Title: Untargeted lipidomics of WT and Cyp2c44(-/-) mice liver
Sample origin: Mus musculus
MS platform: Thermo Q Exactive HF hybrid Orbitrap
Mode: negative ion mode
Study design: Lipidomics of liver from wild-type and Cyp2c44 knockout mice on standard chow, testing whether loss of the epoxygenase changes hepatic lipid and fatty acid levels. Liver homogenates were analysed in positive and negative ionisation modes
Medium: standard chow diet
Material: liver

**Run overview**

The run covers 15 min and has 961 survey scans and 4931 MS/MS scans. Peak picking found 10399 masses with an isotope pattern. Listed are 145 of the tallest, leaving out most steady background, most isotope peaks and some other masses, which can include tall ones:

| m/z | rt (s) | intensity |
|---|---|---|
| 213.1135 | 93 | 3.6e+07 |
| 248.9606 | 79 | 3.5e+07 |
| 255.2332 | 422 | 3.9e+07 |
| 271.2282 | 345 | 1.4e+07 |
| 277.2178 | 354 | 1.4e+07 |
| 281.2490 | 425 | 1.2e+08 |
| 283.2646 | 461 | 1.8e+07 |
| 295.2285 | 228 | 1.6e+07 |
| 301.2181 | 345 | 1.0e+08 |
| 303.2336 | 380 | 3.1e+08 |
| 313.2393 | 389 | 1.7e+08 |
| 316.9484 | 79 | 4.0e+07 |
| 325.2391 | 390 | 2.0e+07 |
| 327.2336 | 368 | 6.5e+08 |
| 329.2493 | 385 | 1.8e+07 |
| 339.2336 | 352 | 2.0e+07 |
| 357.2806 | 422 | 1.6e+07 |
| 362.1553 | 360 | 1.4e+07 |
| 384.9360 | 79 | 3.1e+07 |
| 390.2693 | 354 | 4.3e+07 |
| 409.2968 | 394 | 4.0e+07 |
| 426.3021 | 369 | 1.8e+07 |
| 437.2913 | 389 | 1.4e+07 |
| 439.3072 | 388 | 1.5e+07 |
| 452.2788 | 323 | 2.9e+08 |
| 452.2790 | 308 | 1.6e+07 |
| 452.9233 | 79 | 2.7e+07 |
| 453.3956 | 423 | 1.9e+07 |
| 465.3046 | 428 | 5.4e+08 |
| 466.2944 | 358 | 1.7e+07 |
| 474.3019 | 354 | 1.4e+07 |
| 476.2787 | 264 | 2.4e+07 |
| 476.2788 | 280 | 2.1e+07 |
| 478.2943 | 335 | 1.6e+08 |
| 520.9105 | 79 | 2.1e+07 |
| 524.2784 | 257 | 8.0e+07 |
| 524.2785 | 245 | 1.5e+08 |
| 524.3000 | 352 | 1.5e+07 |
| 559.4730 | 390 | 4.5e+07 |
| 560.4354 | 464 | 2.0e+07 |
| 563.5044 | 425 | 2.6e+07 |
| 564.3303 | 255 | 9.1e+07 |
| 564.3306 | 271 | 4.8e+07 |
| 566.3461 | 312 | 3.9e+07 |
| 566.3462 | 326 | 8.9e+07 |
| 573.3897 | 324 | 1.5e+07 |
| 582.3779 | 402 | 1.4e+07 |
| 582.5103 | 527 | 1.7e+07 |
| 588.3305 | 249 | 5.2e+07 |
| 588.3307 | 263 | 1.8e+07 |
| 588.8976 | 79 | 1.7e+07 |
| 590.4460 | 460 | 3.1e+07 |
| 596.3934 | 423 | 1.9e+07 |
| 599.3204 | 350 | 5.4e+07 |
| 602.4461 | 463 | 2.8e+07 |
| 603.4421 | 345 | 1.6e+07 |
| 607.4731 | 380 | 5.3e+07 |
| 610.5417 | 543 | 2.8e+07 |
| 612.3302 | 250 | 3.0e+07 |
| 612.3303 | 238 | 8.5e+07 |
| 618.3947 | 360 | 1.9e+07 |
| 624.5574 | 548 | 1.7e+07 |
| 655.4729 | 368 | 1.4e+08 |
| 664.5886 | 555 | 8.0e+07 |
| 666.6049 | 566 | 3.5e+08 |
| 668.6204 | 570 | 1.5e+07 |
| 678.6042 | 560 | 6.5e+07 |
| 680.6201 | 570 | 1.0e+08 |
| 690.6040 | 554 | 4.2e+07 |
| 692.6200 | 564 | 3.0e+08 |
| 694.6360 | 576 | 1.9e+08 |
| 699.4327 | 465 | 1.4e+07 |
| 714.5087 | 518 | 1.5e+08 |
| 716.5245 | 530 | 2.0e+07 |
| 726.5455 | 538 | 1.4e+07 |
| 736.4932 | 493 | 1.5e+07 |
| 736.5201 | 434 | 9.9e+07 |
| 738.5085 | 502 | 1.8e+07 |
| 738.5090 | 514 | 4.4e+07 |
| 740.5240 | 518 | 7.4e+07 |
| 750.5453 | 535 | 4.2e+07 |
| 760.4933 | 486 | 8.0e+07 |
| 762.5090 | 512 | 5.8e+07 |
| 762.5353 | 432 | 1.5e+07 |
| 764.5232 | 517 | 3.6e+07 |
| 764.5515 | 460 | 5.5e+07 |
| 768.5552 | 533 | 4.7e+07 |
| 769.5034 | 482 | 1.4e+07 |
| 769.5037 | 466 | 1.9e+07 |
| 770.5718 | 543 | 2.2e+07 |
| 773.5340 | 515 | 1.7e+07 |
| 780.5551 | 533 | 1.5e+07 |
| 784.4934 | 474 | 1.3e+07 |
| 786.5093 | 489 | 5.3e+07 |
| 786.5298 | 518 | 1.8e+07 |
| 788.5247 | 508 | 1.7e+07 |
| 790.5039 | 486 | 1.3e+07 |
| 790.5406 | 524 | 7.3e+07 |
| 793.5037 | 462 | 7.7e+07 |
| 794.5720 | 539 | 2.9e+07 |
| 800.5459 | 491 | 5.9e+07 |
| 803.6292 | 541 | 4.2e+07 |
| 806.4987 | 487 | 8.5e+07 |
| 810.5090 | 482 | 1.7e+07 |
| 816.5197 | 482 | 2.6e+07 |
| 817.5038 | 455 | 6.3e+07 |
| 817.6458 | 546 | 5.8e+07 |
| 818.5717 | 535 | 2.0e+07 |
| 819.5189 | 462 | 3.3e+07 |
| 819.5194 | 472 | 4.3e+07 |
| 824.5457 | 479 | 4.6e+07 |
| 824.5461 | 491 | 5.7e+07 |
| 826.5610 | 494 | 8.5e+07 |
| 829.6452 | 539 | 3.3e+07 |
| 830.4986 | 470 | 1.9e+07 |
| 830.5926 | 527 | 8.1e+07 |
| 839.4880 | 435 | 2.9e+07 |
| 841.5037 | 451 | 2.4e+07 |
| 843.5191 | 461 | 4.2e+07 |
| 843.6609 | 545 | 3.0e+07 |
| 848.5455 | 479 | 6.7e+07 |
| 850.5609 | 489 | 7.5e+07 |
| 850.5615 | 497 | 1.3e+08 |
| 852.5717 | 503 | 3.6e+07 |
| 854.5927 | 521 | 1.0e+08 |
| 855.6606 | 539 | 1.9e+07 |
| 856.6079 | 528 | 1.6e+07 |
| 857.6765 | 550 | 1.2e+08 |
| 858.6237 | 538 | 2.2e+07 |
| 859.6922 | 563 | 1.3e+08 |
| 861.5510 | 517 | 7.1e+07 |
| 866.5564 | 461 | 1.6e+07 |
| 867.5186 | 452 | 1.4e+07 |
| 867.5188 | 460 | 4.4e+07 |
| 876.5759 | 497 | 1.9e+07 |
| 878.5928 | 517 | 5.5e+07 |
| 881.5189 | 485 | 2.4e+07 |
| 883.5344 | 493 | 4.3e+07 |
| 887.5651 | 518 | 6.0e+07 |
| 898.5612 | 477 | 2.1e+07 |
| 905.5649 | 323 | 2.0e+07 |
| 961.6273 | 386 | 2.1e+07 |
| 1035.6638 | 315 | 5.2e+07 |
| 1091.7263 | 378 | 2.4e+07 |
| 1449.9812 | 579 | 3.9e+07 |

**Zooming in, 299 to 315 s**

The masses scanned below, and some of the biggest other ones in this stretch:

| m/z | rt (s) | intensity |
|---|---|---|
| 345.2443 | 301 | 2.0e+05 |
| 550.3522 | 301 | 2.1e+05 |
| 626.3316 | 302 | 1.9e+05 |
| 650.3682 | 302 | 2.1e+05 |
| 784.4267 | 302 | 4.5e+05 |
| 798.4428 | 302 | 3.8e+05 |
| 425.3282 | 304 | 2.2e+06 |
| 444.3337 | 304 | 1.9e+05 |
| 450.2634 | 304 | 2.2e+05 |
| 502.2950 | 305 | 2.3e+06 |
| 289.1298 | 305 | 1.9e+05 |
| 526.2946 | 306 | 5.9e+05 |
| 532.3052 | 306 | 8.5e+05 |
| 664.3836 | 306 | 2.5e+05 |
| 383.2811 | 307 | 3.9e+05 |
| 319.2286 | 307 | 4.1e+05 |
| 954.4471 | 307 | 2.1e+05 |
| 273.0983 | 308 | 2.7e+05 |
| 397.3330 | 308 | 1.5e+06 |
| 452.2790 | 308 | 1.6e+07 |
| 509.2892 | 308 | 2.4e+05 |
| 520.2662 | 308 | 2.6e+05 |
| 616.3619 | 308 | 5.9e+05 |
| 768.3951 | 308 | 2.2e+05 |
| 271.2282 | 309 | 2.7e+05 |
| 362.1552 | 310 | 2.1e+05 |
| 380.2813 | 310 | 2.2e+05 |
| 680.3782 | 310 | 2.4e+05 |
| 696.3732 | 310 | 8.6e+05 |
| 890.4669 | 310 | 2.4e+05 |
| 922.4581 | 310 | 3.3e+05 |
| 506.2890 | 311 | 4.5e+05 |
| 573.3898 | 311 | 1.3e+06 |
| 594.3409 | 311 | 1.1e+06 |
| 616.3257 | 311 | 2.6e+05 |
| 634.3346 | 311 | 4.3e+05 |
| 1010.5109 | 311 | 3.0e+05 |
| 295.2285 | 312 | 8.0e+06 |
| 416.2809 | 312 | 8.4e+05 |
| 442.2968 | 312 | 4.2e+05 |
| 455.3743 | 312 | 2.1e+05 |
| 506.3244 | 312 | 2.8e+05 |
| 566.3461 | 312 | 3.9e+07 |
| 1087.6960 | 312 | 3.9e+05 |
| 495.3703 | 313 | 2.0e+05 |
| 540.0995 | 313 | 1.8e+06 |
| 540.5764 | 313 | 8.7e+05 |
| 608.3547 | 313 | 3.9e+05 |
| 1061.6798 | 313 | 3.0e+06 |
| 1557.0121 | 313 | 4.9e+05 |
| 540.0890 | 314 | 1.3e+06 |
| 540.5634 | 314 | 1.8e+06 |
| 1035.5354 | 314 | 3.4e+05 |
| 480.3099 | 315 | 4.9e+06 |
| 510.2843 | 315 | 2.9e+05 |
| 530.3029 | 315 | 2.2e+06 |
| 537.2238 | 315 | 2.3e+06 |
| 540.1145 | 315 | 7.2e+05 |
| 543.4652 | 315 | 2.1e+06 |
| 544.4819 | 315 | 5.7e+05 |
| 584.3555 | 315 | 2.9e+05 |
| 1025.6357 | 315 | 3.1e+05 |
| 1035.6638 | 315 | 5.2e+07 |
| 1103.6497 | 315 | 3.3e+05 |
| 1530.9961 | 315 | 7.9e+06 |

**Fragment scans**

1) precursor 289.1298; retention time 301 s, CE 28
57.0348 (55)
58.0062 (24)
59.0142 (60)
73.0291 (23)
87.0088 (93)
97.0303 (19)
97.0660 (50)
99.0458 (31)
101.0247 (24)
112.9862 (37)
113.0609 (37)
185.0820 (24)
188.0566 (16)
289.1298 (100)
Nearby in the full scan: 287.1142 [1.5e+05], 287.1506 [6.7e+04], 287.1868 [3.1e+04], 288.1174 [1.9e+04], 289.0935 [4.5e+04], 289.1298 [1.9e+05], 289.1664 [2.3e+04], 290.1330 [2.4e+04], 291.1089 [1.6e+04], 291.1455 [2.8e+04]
Best ion formula, uncertain: C13H21O7-. Estimated probability 0.73.
Peak formulas, by exact mass: m/z 57.0348 C3H5O- | m/z 59.0142 C2H3O2- | m/z 73.0291 C3H5O2- | m/z 87.0088 C3H3O3- | m/z 97.0303 C5H5O2- | m/z 97.0660 C6H9O- | m/z 99.0458 C5H7O2- | m/z 101.0247 C4H5O3- | m/z 113.0609 C6H9O2- | m/z 185.0820 C9H13O4- | m/z 289.1298 precursor

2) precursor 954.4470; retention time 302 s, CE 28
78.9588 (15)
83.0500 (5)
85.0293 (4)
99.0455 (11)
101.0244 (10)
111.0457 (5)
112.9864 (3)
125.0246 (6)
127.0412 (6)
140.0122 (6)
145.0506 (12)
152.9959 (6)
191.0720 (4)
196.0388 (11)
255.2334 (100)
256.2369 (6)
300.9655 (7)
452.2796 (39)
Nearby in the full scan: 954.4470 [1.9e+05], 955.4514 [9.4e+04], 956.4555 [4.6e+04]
Low-mass fragments fit 125.0246 C6H5O3-, 111.0457 C6H7O2-, 101.0244 C4H5O3-, 99.0455 C5H7O2-, 83.0500 C5H7O-.

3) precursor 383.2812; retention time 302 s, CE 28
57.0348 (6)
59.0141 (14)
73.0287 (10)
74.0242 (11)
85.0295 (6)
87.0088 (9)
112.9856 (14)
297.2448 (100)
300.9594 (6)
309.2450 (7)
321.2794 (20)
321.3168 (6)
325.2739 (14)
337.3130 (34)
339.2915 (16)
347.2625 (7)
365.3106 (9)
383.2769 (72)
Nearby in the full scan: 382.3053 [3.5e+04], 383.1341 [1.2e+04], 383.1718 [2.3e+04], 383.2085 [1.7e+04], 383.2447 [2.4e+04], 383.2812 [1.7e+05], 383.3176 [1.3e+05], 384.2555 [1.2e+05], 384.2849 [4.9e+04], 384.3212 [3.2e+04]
Low-mass fragments fit 87.0088 C3H3O3-, 85.0295 C4H5O2-, 74.0242 C2H4NO2-, 59.0141 C2H3O2-, 57.0348 C3H5O-. The spectrum may be mixed.

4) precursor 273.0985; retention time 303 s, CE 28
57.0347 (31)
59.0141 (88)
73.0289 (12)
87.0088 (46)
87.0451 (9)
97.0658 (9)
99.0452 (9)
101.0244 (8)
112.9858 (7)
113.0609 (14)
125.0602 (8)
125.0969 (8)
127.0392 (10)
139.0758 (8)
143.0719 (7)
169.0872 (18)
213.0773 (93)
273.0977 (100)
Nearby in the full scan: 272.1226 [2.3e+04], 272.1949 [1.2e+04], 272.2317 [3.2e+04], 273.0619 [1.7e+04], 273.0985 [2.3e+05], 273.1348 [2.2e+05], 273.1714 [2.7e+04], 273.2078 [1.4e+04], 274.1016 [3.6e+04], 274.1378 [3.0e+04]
Ion formula C12H17O7-; adduct and structure open. Estimated probability 0.99.
Peak formulas, by exact mass: m/z 57.0347 C3H5O- | m/z 59.0141 C2H3O2- | m/z 73.0289 C3H5O2- | m/z 87.0088 C3H3O3- | m/z 87.0451 C4H7O2- | m/z 97.0658 C6H9O- | m/z 99.0452 C5H7O2- | m/z 101.0244 C4H5O3- | m/z 113.0609 C6H9O2- | m/z 125.0602 C7H9O2- | m/z 125.0969 C8H13O- | m/z 139.0758 C8H11O2- | m/z 143.0719 C7H11O3- | m/z 169.0872 C9H13O3- | m/z 213.0773 C10H13O5- (C2H4O2 lost) | m/z 273.0977 precursor

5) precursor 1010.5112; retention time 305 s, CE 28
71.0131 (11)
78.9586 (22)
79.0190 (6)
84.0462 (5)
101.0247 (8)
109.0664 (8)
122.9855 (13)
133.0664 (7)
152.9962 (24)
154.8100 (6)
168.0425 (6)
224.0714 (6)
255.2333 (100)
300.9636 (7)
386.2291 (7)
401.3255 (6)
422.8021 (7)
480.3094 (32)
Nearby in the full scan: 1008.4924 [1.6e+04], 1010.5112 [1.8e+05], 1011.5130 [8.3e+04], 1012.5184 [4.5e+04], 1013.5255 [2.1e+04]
Low-mass fragments fit 109.0664 C7H9O-, 101.0247 C4H5O3-, 84.0462 C4H6NO-, 79.0190 C5H3O-.

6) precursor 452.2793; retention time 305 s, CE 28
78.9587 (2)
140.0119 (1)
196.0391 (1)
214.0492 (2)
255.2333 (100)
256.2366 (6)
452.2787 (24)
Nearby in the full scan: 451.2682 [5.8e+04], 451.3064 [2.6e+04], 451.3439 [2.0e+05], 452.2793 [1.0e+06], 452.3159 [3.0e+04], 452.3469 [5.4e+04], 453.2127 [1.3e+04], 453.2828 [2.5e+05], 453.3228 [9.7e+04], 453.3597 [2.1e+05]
Lipid: LPE 16:0 (C21H44NO7P, [M-H]-). Branching and the place of the chain on the backbone are not determined.
Peak formulas, by exact mass: m/z 255.2333 C16H31O2- | m/z 452.2787 precursor

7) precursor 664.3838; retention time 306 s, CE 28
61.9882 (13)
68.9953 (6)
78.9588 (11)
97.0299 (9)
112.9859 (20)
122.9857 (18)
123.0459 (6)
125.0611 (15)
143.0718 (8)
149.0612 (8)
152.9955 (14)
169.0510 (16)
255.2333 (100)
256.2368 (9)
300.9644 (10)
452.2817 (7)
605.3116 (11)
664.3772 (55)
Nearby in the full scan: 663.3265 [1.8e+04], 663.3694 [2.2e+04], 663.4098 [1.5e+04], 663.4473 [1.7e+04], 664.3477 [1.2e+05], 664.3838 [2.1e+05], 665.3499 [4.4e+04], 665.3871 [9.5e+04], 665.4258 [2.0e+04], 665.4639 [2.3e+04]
Losses from the precursor: C3H9N to 605.3116. Low-mass fragments fit 169.0510 C8H9O4-, 143.0718 C7H11O3-, 125.0611 C7H9O2-, 123.0459 C7H7O2-, 97.0299 C5H5O2-. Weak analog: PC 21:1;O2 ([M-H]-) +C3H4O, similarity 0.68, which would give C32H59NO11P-.

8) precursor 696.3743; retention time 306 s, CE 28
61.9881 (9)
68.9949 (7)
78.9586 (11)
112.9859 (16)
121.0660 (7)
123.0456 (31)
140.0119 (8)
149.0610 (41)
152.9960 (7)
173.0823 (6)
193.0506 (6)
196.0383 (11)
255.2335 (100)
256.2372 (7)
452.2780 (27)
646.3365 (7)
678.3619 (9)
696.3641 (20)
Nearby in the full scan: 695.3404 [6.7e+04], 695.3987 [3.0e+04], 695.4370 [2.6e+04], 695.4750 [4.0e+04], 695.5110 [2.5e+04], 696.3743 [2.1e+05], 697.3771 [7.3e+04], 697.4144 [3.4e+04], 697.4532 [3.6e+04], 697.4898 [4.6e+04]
Ion formula C32H59NO13P-; adduct and structure open. Estimated probability 0.93. Likely class: Glycerophospholipids. This ion alone may not settle the call.
Peak formulas, by exact mass: m/z 78.9586 O3P- | m/z 121.0660 C8H9O- | m/z 123.0456 C7H7O2- | m/z 140.0119 C2H7NO4P- | m/z 149.0610 C9H9O2- | m/z 152.9960 C3H6O5P- | m/z 173.0823 C8H13O4- | m/z 193.0506 C10H9O4- | m/z 196.0383 C5H11NO5P- | m/z 255.2335 C16H31O2- | m/z 452.2780 C21H43NO7P- | m/z 646.3365 C31H53NO11P- | m/z 678.3619 C32H57NO12P- (H2O lost)

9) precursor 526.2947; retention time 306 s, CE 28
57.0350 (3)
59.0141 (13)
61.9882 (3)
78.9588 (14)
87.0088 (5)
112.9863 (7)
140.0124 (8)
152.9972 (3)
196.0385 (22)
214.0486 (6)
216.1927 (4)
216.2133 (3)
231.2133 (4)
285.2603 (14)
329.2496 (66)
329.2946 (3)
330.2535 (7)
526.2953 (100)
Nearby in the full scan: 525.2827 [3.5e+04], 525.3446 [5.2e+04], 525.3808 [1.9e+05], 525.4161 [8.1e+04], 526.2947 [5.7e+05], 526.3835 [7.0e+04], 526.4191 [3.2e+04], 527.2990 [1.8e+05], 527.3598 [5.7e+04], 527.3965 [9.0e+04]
LPE 22:5, C27H46NO7P, [M-H]-; lysophosphatidylethanolamine by its class-specific fragments.
Peak formulas, by exact mass: m/z 57.0350 C3H5O- | m/z 59.0141 C2H3O2- | m/z 78.9588 O3P- | m/z 87.0088 C3H3O3- | m/z 140.0124 C2H7NO4P- | m/z 196.0385 C5H11NO5P- | m/z 214.0486 C5H13NO6P- | m/z 285.2603 C21H33- | m/z 329.2496 C22H33O2- | m/z 526.2953 precursor

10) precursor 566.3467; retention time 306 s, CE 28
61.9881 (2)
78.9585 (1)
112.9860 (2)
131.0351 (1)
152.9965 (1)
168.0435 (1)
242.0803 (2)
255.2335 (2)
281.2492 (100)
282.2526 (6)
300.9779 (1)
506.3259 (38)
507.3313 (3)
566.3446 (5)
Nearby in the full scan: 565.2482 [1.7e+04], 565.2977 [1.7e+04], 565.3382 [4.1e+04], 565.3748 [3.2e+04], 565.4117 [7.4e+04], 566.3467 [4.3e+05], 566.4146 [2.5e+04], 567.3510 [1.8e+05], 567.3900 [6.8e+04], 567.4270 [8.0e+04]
[M+HCOO]- of LPC 18:1, C26H52NO7P (rule-based lipid annotation).
Peak formulas, by exact mass: m/z 281.2492 C18H33O2- | m/z 506.3259 C25H49NO7P- (C2H4O2 lost) | m/z 566.3446 precursor

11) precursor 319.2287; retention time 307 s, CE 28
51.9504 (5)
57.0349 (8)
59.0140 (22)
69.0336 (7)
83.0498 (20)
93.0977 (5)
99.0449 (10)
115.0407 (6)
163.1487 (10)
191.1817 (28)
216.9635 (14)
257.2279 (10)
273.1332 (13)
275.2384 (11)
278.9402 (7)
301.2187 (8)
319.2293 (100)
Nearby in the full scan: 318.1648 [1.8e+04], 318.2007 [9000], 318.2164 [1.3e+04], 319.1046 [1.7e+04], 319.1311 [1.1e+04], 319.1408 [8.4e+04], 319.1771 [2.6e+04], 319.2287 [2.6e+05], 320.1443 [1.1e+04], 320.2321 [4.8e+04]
Ion formula C20H31O3-; adduct and structure open. Estimated probability 1.00.
Peak formulas, by exact mass: m/z 57.0349 C3H5O- | m/z 59.0140 C2H3O2- | m/z 83.0498 C5H7O- | m/z 99.0449 C5H7O2- | m/z 115.0407 C5H7O3- | m/z 163.1487 C12H19- | m/z 191.1817 C14H23- | m/z 257.2279 C19H29- (CH2O3 lost) | m/z 275.2384 C19H31O- (CO2 lost) | m/z 301.2187 C20H29O2- (H2O lost) | m/z 319.2293 precursor

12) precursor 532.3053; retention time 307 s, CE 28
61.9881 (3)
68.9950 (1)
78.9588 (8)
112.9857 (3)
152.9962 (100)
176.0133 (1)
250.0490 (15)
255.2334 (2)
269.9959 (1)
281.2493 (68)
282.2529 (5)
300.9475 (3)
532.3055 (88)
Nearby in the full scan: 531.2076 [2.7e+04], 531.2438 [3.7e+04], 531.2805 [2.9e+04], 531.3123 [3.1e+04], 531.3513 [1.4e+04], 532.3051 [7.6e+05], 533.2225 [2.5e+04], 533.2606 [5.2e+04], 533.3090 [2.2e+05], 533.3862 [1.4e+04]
Best ion formula, uncertain: C26H47NO8P-. Estimated probability 0.68. Likely class: Glycerophospholipids.
Peak formulas, by exact mass: m/z 78.9588 O3P- | m/z 152.9962 C3H6O5P- | m/z 250.0490 C8H13NO6P- | m/z 281.2493 C18H33O2- | m/z 532.3055 precursor

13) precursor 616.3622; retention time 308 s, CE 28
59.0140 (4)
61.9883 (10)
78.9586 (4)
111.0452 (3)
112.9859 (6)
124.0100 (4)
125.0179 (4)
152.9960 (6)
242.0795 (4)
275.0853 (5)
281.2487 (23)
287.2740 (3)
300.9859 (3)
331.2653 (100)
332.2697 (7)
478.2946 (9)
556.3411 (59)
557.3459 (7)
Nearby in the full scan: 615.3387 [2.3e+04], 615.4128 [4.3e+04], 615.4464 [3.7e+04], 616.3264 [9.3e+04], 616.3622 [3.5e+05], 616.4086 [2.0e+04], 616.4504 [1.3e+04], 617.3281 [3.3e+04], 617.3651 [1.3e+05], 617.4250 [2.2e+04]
Fragments are those of a lysophosphatidylcholine. Mass fits LPC 22:4, C30H54NO7P, as [M+HCOO]-. Double-bond position and branching are not determined.
Peak formulas, by exact mass: m/z 59.0140 C2H3O2- | m/z 78.9586 O3P- | m/z 152.9960 C3H6O5P- | m/z 275.0853 C15H16O3P- | m/z 281.2487 C18H33O2- | m/z 331.2653 C22H35O2- | m/z 478.2946 C23H45NO7P- | m/z 556.3411 C29H51NO7P- (C2H4O2 lost)

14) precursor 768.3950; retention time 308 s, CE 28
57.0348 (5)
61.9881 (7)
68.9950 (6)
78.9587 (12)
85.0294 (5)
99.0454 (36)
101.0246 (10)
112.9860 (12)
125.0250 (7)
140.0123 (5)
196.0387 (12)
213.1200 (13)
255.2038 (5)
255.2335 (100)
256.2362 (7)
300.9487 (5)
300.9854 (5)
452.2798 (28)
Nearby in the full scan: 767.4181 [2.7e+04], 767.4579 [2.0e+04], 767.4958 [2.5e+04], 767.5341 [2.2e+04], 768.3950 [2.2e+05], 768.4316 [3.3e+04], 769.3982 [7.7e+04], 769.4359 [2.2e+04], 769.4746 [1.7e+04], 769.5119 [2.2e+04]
Low-mass fragments fit 125.0250 C6H5O3-, 101.0246 C4H5O3-, 99.0454 C5H7O2-, 85.0294 C4H5O2-.

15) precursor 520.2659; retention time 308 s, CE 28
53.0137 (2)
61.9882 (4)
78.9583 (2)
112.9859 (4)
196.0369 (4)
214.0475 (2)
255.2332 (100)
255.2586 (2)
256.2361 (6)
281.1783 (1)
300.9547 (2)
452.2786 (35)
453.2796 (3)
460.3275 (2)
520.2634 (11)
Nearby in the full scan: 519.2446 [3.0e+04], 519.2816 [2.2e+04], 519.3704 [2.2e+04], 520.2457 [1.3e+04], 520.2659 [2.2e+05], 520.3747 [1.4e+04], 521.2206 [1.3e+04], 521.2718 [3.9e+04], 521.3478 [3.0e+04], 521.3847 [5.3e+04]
Comes out with scan 6, and together they fit one molecule, C21H44NO7P, as [M-H]- there and [M-H+HCOONa]- here. Tentatively the lipid LPE 16:0 (C21H44NO7P, [M-H+HCOONa]-). This ion alone may not settle the call. Estimated probability 0.59.
Peak formulas, by exact mass: m/z 112.9859 C2H2NaO4- | m/z 196.0369 C3H12NNaO5P- | m/z 255.2332 C16H31O2- | m/z 452.2786 C21H43NO7P- (CHNaO2 lost) | m/z 520.2634 precursor

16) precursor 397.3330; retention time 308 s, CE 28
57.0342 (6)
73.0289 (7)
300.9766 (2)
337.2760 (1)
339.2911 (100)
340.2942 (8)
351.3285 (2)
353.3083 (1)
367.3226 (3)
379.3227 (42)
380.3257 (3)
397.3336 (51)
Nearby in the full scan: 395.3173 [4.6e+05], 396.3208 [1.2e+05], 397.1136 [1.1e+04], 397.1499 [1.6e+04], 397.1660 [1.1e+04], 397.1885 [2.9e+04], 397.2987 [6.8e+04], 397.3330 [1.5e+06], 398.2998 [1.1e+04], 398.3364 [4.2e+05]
Ion formula C24H45O4-; adduct and structure open. Estimated probability 1.00.
Peak formulas, by exact mass: m/z 57.0342 C3H5O- | m/z 73.0289 C3H5O2- | m/z 339.2911 C21H39O3- (C3H6O lost) | m/z 379.3227 C24H43O3- (H2O lost) | m/z 397.3336 precursor

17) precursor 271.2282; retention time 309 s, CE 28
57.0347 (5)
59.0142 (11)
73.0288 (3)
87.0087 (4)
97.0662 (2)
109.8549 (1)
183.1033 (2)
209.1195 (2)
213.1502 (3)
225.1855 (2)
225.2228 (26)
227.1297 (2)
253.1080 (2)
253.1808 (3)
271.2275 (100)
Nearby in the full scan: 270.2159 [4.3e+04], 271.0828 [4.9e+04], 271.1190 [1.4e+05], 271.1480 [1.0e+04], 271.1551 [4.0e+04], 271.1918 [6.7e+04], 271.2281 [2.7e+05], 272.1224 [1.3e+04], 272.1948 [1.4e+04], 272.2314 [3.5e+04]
Ion formula C16H31O3-; adduct and structure open. Estimated probability 0.98.
Peak formulas, by exact mass: m/z 57.0347 C3H5O- | m/z 59.0142 C2H3O2- | m/z 73.0288 C3H5O2- | m/z 87.0087 C3H3O3- | m/z 97.0662 C6H9O- | m/z 213.1502 C12H21O3- (C4H10 lost) | m/z 225.1855 C14H25O2- (C2H6O lost) | m/z 225.2228 C15H29O- (CH2O2 lost) | m/z 271.2275 precursor

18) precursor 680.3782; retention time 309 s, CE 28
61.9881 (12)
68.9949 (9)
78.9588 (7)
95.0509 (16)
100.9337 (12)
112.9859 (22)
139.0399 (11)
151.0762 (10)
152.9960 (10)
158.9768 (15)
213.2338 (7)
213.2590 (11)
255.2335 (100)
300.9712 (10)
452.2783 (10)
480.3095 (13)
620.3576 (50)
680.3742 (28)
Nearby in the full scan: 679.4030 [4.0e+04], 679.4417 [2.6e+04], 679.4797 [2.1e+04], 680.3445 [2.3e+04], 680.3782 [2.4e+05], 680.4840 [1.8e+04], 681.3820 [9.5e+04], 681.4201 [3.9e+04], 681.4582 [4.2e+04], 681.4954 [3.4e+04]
Losses from the precursor: C2H4O2 to 620.3576. Low-mass fragments fit 95.0509 C6H7O-.

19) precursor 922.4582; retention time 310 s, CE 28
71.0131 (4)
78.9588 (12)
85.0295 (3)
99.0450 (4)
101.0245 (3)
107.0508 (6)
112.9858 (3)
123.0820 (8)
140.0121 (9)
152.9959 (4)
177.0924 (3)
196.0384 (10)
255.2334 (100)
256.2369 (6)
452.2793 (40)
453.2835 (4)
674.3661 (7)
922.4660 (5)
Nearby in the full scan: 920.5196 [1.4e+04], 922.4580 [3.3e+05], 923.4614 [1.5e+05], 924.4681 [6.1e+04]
Low-mass fragments fit 123.0820 C8H11O-, 107.0508 C7H7O-.

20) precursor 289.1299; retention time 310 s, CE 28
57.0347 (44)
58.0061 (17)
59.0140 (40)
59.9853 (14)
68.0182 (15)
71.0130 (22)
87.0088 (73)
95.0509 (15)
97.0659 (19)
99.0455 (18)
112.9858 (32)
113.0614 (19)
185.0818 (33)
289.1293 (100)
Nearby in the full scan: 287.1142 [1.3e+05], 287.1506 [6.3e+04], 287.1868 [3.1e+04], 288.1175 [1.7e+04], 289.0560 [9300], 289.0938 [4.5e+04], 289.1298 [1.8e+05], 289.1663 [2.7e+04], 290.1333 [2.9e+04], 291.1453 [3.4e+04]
Best ion formula, uncertain: C13H21O7-. Estimated probability 0.73.
Peak formulas, by exact mass: m/z 57.0347 C3H5O- | m/z 59.0140 C2H3O2- | m/z 71.0130 C3H3O2- | m/z 87.0088 C3H3O3- | m/z 95.0509 C6H7O- | m/z 97.0659 C6H9O- | m/z 99.0455 C5H7O2- | m/z 113.0614 C6H9O2- | m/z 185.0818 C9H13O4- | m/z 289.1293 precursor

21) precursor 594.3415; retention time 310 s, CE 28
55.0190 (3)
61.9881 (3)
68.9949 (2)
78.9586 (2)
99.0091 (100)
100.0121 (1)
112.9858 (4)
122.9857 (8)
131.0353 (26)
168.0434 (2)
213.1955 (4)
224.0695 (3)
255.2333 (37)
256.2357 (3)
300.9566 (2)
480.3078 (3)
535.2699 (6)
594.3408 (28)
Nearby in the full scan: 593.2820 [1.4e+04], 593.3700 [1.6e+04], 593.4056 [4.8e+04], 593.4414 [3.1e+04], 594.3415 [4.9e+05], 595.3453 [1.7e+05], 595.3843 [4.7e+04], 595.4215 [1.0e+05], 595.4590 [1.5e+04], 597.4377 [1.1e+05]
Probably PC 20:1;O2, C28H54NO10P, as [M-H]-. Estimated probability 0.78.
Peak formulas, by exact mass: m/z 99.0091 C4H3O3- | m/z 122.9857 C2H4O4P- | m/z 131.0353 C5H7O4- | m/z 255.2333 C16H31O2- | m/z 535.2699 C25H44O10P- (C3H9N lost) | m/z 594.3408 precursor

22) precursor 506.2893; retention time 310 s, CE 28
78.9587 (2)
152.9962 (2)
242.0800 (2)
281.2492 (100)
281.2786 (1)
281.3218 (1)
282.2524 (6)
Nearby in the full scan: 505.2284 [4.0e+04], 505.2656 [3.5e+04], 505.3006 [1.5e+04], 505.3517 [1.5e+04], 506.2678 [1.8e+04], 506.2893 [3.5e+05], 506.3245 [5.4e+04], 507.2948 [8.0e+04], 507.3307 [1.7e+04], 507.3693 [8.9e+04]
Best ion formula, uncertain: C24H45NO8P-. Estimated probability 0.70. Likely class: Glycerophospholipids. This scan alone may not settle the call.
Peak formulas, by exact mass: m/z 281.2492 C18H33O2-

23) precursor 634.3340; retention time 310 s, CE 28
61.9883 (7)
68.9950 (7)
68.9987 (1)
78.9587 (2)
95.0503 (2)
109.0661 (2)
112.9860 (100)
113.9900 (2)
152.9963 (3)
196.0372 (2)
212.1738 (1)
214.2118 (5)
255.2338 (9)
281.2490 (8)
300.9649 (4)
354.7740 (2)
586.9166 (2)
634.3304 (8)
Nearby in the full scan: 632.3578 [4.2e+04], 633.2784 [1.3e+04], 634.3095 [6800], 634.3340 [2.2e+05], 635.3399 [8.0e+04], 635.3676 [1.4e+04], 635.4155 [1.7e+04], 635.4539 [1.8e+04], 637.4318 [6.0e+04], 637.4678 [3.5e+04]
Appears at about the same time as scan 10, and together they fit one molecule, C26H52NO7P, as [M+HCOO]- there and [M+HCOO+HCOONa]- here. The ion is then C28H54NNaO11P-.
Peak formulas, by exact mass: m/z 68.9950 CH2NaO2- | m/z 112.9860 C2H2NaO4- | m/z 255.2338 C16H31O2- | m/z 281.2490 C18H33O2- | m/z 634.3304 precursor

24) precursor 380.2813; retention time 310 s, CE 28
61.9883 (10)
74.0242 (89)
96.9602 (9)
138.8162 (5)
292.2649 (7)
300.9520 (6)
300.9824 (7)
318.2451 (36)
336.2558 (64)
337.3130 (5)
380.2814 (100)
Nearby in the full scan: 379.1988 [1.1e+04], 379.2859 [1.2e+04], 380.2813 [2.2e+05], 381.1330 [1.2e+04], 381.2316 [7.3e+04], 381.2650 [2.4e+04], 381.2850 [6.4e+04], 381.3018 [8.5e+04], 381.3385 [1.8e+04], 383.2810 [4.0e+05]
Ion formula C22H38NO4-; adduct and structure open. Estimated probability 1.00. Likely class: Carboxylic acids and derivatives.
Peak formulas, by exact mass: m/z 74.0242 C2H4NO2- | m/z 292.2649 C19H34NO- (C3H4O3 lost) | m/z 318.2451 C20H32NO2- (C2H6O2 lost) | m/z 336.2558 C20H34NO3- (C2H4O lost) | m/z 380.2814 precursor

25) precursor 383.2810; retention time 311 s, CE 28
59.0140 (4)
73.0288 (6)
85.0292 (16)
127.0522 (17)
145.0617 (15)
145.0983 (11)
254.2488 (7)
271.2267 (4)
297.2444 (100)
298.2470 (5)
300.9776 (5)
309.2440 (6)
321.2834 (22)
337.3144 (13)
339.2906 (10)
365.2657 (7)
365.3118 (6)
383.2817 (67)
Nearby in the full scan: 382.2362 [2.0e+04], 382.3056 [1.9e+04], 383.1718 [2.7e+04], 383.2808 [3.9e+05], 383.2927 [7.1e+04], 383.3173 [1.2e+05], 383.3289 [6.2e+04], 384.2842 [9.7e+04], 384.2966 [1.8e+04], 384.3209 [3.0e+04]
Ion formula C22H39O5-; adduct and structure open. Estimated probability 0.93.
Peak formulas, by exact mass: m/z 59.0140 C2H3O2- | m/z 73.0288 C3H5O2- | m/z 85.0292 C4H5O2- | m/z 297.2444 C18H33O3- (C4H6O2 lost) | m/z 309.2440 C19H33O3- (C3H6O2 lost) | m/z 339.2906 C21H39O3- (CO2 lost) | m/z 383.2817 precursor

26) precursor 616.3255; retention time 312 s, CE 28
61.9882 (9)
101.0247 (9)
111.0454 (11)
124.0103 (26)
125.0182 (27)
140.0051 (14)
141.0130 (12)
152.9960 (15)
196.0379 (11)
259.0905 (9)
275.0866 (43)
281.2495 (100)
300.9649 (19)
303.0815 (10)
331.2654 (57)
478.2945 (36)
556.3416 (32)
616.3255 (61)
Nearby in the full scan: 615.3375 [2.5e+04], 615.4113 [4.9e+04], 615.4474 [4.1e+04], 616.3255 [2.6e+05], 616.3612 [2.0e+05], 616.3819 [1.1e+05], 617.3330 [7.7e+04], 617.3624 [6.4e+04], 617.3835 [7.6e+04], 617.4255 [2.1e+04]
Tentatively the lipid PC 20:1;O2 (C28H54NO10P, [M+Na-2H]-). This ion alone may not settle the call. Estimated probability 0.67. The spectrum may be mixed.
Peak formulas, by exact mass: m/z 101.0247 C4H5O3- | m/z 111.0454 C6H7O2- | m/z 281.2495 C18H33O2- | m/z 331.2654 C22H35O2- | m/z 478.2945 C23H45NO7P- | m/z 616.3255 precursor

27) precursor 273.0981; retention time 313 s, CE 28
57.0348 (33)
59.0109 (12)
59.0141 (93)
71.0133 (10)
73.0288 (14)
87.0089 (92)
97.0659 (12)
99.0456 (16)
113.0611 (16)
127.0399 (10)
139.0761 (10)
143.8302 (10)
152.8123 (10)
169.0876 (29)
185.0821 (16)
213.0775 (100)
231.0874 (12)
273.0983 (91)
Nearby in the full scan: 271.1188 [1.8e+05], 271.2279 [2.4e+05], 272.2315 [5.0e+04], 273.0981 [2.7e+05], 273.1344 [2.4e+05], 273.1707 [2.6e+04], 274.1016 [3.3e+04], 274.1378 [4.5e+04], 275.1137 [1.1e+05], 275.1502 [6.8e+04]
Ion formula C12H17O7-; adduct and structure open. Estimated probability 0.96.
Peak formulas, by exact mass: m/z 57.0348 C3H5O- | m/z 59.0141 C2H3O2- | m/z 71.0133 C3H3O2- | m/z 73.0288 C3H5O2- | m/z 87.0089 C3H3O3- | m/z 97.0659 C6H9O- | m/z 99.0456 C5H7O2- | m/z 113.0611 C6H9O2- | m/z 127.0399 C6H7O3- | m/z 139.0761 C8H11O2- | m/z 169.0876 C9H13O3- | m/z 185.0821 C9H13O4- (C3H4O3 lost) | m/z 213.0775 C10H13O5- (C2H4O2 lost) | m/z 231.0874 C10H15O6- (C2H2O lost) | m/z 273.0983 precursor

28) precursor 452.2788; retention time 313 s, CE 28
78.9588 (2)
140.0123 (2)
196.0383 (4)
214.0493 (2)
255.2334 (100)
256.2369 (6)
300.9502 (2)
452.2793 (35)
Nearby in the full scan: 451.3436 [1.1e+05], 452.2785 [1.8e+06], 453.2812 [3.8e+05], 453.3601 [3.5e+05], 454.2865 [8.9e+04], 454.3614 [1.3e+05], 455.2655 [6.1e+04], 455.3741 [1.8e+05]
[M-H]- of LPE 16:0, C21H44NO7P (rule-based lipid annotation).
Peak formulas, by exact mass: m/z 255.2334 C16H31O2- | m/z 452.2793 precursor

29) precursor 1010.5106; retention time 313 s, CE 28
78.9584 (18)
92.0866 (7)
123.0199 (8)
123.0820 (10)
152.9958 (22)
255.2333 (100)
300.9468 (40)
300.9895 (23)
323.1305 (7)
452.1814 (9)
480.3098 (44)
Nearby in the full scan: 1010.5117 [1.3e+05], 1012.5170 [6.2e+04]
Low-mass fragments fit 123.0820 C8H11O-, 123.0199 C5H3N2O2-.

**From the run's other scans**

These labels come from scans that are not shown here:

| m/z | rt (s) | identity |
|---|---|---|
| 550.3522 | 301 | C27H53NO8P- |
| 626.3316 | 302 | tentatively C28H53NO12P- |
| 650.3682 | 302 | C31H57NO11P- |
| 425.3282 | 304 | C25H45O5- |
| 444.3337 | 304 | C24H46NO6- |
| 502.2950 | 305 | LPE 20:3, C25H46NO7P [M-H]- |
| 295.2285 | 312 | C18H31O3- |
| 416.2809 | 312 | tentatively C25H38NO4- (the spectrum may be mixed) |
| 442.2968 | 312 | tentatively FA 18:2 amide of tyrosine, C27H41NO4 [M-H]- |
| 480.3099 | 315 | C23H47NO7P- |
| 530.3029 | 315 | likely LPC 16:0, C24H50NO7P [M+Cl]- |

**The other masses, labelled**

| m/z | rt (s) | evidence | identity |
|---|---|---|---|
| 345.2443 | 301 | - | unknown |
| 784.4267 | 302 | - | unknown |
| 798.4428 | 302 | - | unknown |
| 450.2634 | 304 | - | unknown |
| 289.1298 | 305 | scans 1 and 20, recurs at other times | tentatively C13H21O7- (perhaps background, or a peak's tail) |
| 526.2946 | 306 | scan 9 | LPE 22:5, C27H46NO7P [M-H]- |
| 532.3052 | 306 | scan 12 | tentatively C26H47NO8P- |
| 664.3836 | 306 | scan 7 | unknown |
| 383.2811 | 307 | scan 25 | C22H39O5- |
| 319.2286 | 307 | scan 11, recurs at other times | C20H31O3- (perhaps background, or a peak's tail) |
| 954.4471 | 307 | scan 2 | unknown |
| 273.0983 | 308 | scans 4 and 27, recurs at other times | C12H17O7- (perhaps background, or a peak's tail) |
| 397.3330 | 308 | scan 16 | C24H45O4- |
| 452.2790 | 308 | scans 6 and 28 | LPE 16:0, C21H44NO7P [M-H]- |
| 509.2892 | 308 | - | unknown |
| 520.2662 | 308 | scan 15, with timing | probably [M-H+HCOONa]- of the molecule that gives 452.2790 (LPE 16:0) |
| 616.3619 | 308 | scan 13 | LPC 22:4, C30H54NO7P [M+HCOO]- |
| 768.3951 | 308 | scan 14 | unknown |
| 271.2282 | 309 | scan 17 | C16H31O3- |
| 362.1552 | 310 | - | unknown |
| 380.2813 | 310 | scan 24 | C22H38NO4- |
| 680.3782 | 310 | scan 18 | unknown |
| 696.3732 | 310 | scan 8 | probably C32H59NO13P- |
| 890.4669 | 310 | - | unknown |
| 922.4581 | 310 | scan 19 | unknown |
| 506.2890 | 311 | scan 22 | tentatively C24H45NO8P- |
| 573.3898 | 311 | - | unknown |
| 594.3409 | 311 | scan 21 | likely PC 20:1;O2, C28H54NO10P [M-H]- |
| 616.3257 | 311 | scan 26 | tentatively PC 20:1;O2, C28H54NO10P [M+Na-2H]- (the spectrum may be mixed) |
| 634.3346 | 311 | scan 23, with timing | probably [M+HCOO+HCOONa]- of the molecule that gives 566.3461 (LPC 18:1) |
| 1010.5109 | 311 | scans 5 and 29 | unknown |
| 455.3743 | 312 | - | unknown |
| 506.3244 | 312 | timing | probably an in-source fragment of the molecule that gives 566.3461 (LPC 18:1) |
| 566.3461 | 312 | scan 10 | LPC 18:1, C26H52NO7P [M+HCOO]- |
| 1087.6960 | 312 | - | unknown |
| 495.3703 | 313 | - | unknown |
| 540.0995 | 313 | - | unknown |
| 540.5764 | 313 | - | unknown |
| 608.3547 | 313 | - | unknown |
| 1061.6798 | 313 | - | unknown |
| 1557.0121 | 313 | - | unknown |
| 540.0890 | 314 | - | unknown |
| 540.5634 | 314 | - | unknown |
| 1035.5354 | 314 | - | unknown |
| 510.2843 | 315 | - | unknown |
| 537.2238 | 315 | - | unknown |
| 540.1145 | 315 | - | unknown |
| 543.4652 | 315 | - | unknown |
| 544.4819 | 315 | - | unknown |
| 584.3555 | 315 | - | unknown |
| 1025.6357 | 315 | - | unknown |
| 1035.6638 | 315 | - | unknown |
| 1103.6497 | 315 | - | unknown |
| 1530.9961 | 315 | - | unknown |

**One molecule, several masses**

- At 308 s, 2 masses probably come from one molecule, LPE 16:0 (C21H44NO7P): 452.2790 [M-H]- and 520.2662 [M-H+HCOONa]-.
- At 312 s, 3 masses probably come from one molecule, LPC 18:1 (C26H52NO7P): 566.3461 [M+HCOO]-, 634.3346 [M+HCOO+HCOONa]- and 506.3244 fragment.